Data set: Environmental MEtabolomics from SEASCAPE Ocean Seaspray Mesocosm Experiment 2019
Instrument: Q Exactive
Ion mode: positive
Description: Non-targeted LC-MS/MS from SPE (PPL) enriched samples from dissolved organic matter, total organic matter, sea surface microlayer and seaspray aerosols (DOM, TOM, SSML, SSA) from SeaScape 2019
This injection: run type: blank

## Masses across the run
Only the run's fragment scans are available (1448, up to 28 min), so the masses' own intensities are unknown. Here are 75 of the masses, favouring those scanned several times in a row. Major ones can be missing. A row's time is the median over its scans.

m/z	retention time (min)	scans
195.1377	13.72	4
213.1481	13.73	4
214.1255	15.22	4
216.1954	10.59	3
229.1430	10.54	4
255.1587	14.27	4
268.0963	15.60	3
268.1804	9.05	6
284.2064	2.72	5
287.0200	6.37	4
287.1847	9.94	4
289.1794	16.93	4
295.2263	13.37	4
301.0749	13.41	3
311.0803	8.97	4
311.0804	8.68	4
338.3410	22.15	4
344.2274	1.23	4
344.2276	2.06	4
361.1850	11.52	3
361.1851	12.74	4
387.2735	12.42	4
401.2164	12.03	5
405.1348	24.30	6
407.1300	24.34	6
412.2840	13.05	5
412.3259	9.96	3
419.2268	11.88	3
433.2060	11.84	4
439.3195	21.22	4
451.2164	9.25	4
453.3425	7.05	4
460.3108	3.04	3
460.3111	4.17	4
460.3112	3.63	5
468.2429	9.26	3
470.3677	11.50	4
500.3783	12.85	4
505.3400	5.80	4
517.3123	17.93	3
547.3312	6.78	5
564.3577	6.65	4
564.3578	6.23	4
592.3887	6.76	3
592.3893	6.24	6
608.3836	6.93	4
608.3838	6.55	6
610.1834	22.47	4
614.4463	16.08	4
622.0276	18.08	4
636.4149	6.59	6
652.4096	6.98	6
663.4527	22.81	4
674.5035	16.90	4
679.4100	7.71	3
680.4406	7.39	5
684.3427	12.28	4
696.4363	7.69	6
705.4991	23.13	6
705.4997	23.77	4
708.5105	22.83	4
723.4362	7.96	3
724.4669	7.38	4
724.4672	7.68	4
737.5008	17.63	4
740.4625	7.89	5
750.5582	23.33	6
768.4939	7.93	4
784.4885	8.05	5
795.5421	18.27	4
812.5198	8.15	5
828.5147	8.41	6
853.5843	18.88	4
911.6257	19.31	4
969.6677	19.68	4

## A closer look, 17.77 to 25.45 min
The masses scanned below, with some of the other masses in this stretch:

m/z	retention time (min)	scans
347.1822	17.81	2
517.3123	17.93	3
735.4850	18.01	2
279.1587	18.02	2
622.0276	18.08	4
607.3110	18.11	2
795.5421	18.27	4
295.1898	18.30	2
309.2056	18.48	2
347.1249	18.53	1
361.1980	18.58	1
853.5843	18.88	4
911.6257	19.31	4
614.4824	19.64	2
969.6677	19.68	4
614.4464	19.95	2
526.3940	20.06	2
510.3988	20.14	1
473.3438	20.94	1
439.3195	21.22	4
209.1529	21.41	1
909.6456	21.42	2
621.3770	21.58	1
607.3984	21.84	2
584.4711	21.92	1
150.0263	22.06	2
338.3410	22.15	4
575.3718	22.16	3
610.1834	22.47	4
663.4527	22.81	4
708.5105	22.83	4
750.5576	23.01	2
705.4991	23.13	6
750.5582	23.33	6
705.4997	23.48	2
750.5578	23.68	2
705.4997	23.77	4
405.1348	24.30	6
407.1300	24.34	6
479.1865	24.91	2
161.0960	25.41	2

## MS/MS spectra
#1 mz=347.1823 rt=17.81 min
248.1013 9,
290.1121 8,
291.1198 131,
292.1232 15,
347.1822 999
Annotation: Ion formula probably C18H28NaO5+.
Peaks: 291.1198 = C14H20NaO5+ (loss of C4H8); 347.1822 = precursor

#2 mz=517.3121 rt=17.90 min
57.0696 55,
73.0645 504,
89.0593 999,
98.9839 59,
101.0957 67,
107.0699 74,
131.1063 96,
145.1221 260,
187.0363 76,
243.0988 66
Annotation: Ion formula probably C23H50O10P+.
Peaks: 57.0696 = C4H9+; 73.0645 = C4H9O+; 89.0593 = C4H9O2+; 98.9839 = H4O4P+; 101.0957 = C6H13O+; 107.0699 = C4H11O3+; 131.1063 = C7H15O2+; 145.1221 = C8H17O2+; 187.0363 = C4H12O6P+; 243.0988 = C8H20O6P+

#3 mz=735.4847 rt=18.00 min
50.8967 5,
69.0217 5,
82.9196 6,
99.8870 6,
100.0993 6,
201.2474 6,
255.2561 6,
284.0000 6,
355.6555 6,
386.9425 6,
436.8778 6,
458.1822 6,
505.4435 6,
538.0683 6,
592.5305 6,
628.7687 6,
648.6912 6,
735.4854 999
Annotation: Ion formula probably C36H72NaO13+. This ion alone may not settle the call.

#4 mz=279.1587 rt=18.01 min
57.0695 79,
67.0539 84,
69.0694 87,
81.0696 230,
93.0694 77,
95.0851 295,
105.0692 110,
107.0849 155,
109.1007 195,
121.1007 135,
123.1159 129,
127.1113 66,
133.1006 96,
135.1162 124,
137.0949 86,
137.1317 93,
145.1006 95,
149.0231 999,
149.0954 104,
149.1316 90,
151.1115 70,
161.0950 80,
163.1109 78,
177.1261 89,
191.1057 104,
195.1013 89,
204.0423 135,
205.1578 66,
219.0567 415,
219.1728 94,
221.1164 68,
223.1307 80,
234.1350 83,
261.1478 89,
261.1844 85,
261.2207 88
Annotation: Ion C16H23O4+, likely [M+H]+ of C16H22O4; structure open. Class: Benzene and substituted derivatives.
Peaks: 57.0695 = C4H9+; 67.0539 = C5H7+; 69.0694 = C5H9+; 81.0696 = C6H9+; 93.0694 = C7H9+; 95.0851 = C7H11+; 105.0692 = C8H9+; 107.0849 = C8H11+; 109.1007 = C8H13+; 121.1007 = C9H13+; 123.1159 = C9H15+; 127.1113 = C8H15O+; 133.1006 = C10H13+; 135.1162 = C10H15+; 137.0949 = C9H13O+; 137.1317 = C10H17+; 145.1006 = C11H13+; 149.0231 = C8H5O3+; 149.0954 = C10H13O+; 149.1316 = C11H17+; 151.1115 = C10H15O+; 161.0950 = C11H13O+; 163.1109 = C11H15O+; 177.1261 = C12H17O+; 191.1057 = C12H15O2+ (loss of C4H8O2); 195.1013 = C11H15O3+ (loss of C5H8O); 205.1578 = C14H21O+ (loss of C2H2O3); 221.1164 = C13H17O3+ (loss of C3H6O); 261.1478 = C16H21O3+ (loss of H2O)

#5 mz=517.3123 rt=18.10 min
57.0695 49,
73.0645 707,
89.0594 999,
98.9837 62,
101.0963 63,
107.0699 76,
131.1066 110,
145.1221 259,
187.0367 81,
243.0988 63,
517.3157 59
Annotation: Ion formula probably C23H50O10P+.
Peaks: 57.0695 = C4H9+; 73.0645 = C4H9O+; 89.0594 = C4H9O2+; 98.9837 = H4O4P+; 101.0963 = C6H13O+; 107.0699 = C4H11O3+; 131.1066 = C7H15O2+; 145.1221 = C8H17O2+; 187.0367 = C4H12O6P+; 243.0988 = C8H20O6P+; 517.3157 = precursor

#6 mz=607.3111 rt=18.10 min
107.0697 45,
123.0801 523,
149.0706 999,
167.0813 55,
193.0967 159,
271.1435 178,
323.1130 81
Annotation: Ion formula probably C33H43N4O7+.
Peaks: 107.0697 = C4H11O3+; 123.0801 = C8H11O+; 149.0706 = C8H9N2O+; 167.0813 = C8H11N2O2+; 193.0967 = C10H13N2O2+; 271.1435 = C16H19N2O2+; 323.1130 = C17H15N4O3+

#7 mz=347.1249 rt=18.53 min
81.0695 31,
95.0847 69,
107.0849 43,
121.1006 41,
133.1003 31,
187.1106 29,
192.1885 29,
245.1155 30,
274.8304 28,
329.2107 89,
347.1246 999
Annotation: Ion C20H20NaO4+, likely [M+Na]+ of C20H20O4; structure open. This ion alone may not settle the call.
Peaks: 81.0695 = C6H9+; 95.0847 = C7H11+; 107.0849 = C8H11+; 121.1006 = C9H13+; 133.1003 = C10H13+; 187.1106 = C13H15O+; 347.1246 = precursor

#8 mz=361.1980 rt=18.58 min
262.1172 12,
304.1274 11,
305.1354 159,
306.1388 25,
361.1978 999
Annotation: Ion formula probably C19H30NaO5+.
Peaks: 305.1354 = C15H22NaO5+ (loss of C4H8); 361.1978 = precursor

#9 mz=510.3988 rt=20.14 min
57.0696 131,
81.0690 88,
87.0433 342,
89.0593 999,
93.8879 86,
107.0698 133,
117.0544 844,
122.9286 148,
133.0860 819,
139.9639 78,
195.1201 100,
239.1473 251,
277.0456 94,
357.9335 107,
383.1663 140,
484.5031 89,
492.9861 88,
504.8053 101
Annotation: Ion C26H56NO8+, likely [M+NH4]+ of C26H52O8; structure open. A better scan would help confirm this.
Peaks: 57.0696 = C4H9+; 81.0690 = C6H9+; 87.0433 = C4H7O2+; 89.0593 = C4H9O2+; 107.0698 = C4H11O3+; 117.0544 = C5H9O3+; 133.0860 = C6H13O3+
Candidates for C26H52O8 [M+NH4]+, with the chance of each: CCCCCCCCCCCCCOCCOCCOCCOCCOCCOCC(=O)OC 0.44; CCCCCCCCCCCCOCCOCCOCCOCCOCCOCCC(=O)OC 0.12; CCCCCCCCCCCCCOCCOCCOCCOCCOCCOCCC(=O)O 0.04; not listed 0.40

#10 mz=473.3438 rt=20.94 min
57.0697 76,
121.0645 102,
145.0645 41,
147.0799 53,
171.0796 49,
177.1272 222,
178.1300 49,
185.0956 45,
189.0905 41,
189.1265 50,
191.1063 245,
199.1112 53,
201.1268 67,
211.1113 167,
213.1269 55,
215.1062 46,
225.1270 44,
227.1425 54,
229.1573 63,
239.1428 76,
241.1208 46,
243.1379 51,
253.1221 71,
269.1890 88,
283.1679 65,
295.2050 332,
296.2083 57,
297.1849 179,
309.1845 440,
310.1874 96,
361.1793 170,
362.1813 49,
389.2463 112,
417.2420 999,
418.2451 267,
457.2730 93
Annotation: By mass alone: 121.0645 C8H9O+, 57.0697 C4H9+.

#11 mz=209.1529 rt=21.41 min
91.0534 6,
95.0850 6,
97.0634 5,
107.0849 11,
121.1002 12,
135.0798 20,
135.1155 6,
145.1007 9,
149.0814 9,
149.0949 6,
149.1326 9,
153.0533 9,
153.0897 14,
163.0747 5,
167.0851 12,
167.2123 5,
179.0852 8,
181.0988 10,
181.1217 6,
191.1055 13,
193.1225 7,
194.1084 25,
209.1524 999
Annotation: Ion formula C13H21O2+; adduct and structure open. A better scan would help confirm this.

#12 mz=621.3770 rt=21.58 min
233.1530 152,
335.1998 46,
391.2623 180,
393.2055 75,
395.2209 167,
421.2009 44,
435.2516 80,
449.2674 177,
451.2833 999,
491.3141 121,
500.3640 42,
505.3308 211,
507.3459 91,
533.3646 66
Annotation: Candidate ion formulas, none certain: C38H53O7+, score 0.68. If right, neutral C38H52O7, [M+H]+. Under C38H53O7+: fragment formulas: 507.3459 C33H47O4+, 505.3308 C33H45O4+, 491.3141 C32H43O4+, 451.2833 C29H39O4+, 449.2674 C29H37O4+, 435.2516 C28H35O4+, 421.2009 C26H29O5+, 395.2209 C25H31O4+, 393.2055 C25H29O4+, 391.2623 C27H35O2+, 335.1998 C23H27O2+, 233.1530 C15H21O2+.

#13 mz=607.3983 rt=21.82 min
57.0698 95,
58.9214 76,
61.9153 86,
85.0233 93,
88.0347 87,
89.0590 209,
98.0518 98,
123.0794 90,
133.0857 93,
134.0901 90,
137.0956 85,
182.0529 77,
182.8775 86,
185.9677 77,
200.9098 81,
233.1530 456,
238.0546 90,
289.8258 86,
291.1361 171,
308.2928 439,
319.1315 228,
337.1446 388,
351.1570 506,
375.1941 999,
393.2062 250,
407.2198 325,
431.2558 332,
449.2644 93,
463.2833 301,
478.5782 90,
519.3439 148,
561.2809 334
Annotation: By mass alone: 137.0956 C9H13O+, 133.0857 C6H13O3+, 57.0698 C4H9+.

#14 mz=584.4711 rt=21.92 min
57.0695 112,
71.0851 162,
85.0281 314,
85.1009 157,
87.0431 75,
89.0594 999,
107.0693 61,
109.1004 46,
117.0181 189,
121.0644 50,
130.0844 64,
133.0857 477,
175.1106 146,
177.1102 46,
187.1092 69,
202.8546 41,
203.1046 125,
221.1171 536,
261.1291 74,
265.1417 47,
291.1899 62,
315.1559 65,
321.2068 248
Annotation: Ion formula probably C30H66NO9+. A better scan would help confirm this.
Peaks: 57.0695 = C4H9+; 71.0851 = C5H11+; 85.0281 = C4H5O2+; 85.1009 = C6H13+; 87.0431 = C4H7O2+; 89.0594 = C4H9O2+; 107.0693 = C4H11O3+; 109.1004 = C8H13+; 117.0181 = C4H5O4+; 121.0644 = C8H9O+; 133.0857 = C6H13O3+; 175.1106 = C12H15O+; 221.1171 = C13H17O3+
Candidates for C30H62O9 [M+NH4]+, with the chance of each: CCCCCCCCCCCCCCOCCOCCOCCOCCOCCOCCOCCOCCO 0.37; not listed 0.63

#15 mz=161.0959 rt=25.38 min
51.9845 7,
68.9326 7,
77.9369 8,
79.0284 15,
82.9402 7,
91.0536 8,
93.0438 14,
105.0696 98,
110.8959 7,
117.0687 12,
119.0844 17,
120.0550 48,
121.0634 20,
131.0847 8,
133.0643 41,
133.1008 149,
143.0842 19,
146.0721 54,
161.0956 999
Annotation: Ion formula C11H13O+; adduct and structure open. A better scan would help confirm this.
Peaks: 91.0536 = C7H7+ (loss of C4H6O); 105.0696 = C8H9+ (loss of C3H4O); 117.0687 = C9H9+ (loss of C2H4O); 119.0844 = C9H11+ (loss of C2H2O); 131.0847 = C10H11+ (loss of CH2O); 133.0643 = C9H9O+ (loss of C2H4); 133.1008 = C10H13+ (loss of CO); 146.0721 = C10H10O+•; 161.0956 = precursor
Candidates, with the chance of each: 2,8-dimethyl-3,4-dihydro-2H-chromen-4-ol, Cc1cccc2c1OC(C)CC2O as [M+H-H2O]+ 0.04; 2,6-dimethyl-2H-chromene, Cc1ccc2c(c1)C=CC(C)O2 as [M+H]+ 0.03; 2,7-dimethyl-2H-chromene, Cc1ccc2c(c1)OC(C)C=C2 as [M+H]+ 0.03; Cc1ccc2c(c1)C(O)C(C)CO2 as [M+H-H2O]+ (in silico) 0.03; not listed 0.87

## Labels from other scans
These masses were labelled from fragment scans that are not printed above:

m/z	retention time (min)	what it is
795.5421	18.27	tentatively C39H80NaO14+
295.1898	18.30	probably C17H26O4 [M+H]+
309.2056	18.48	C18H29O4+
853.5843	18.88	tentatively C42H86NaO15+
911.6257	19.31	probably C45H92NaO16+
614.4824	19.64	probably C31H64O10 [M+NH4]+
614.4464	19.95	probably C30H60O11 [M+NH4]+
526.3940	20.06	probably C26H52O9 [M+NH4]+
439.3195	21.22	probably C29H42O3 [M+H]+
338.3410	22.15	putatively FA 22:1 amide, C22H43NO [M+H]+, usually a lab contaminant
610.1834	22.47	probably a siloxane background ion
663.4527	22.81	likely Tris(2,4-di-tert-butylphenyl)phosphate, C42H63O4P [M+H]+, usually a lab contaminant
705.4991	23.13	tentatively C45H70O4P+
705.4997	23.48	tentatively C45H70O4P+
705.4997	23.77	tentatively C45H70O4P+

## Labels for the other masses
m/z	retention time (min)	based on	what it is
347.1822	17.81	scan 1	tentatively C18H28NaO5+
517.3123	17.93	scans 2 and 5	tentatively C23H50O10P+
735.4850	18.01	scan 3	tentatively C36H72NaO13+
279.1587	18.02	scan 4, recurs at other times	probably C16H22O4 [M+H]+ (perhaps background, or a peak's tail)
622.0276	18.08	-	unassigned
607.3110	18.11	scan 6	tentatively C33H43N4O7+
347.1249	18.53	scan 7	probably C20H20O4 [M+Na]+
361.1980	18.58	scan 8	tentatively C19H30NaO5+
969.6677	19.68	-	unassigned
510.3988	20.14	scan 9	probably C26H52O8 [M+NH4]+
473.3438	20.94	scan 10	unassigned
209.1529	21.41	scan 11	probably C13H21O2+
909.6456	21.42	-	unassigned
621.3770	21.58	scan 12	unassigned
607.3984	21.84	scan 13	unassigned
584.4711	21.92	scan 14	tentatively C30H66NO9+
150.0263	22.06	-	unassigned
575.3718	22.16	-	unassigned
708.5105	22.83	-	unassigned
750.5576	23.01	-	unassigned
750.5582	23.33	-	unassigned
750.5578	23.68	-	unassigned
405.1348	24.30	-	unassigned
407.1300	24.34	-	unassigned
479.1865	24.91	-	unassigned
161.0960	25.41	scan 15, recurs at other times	probably C11H13O+ (perhaps background, or a peak's tail)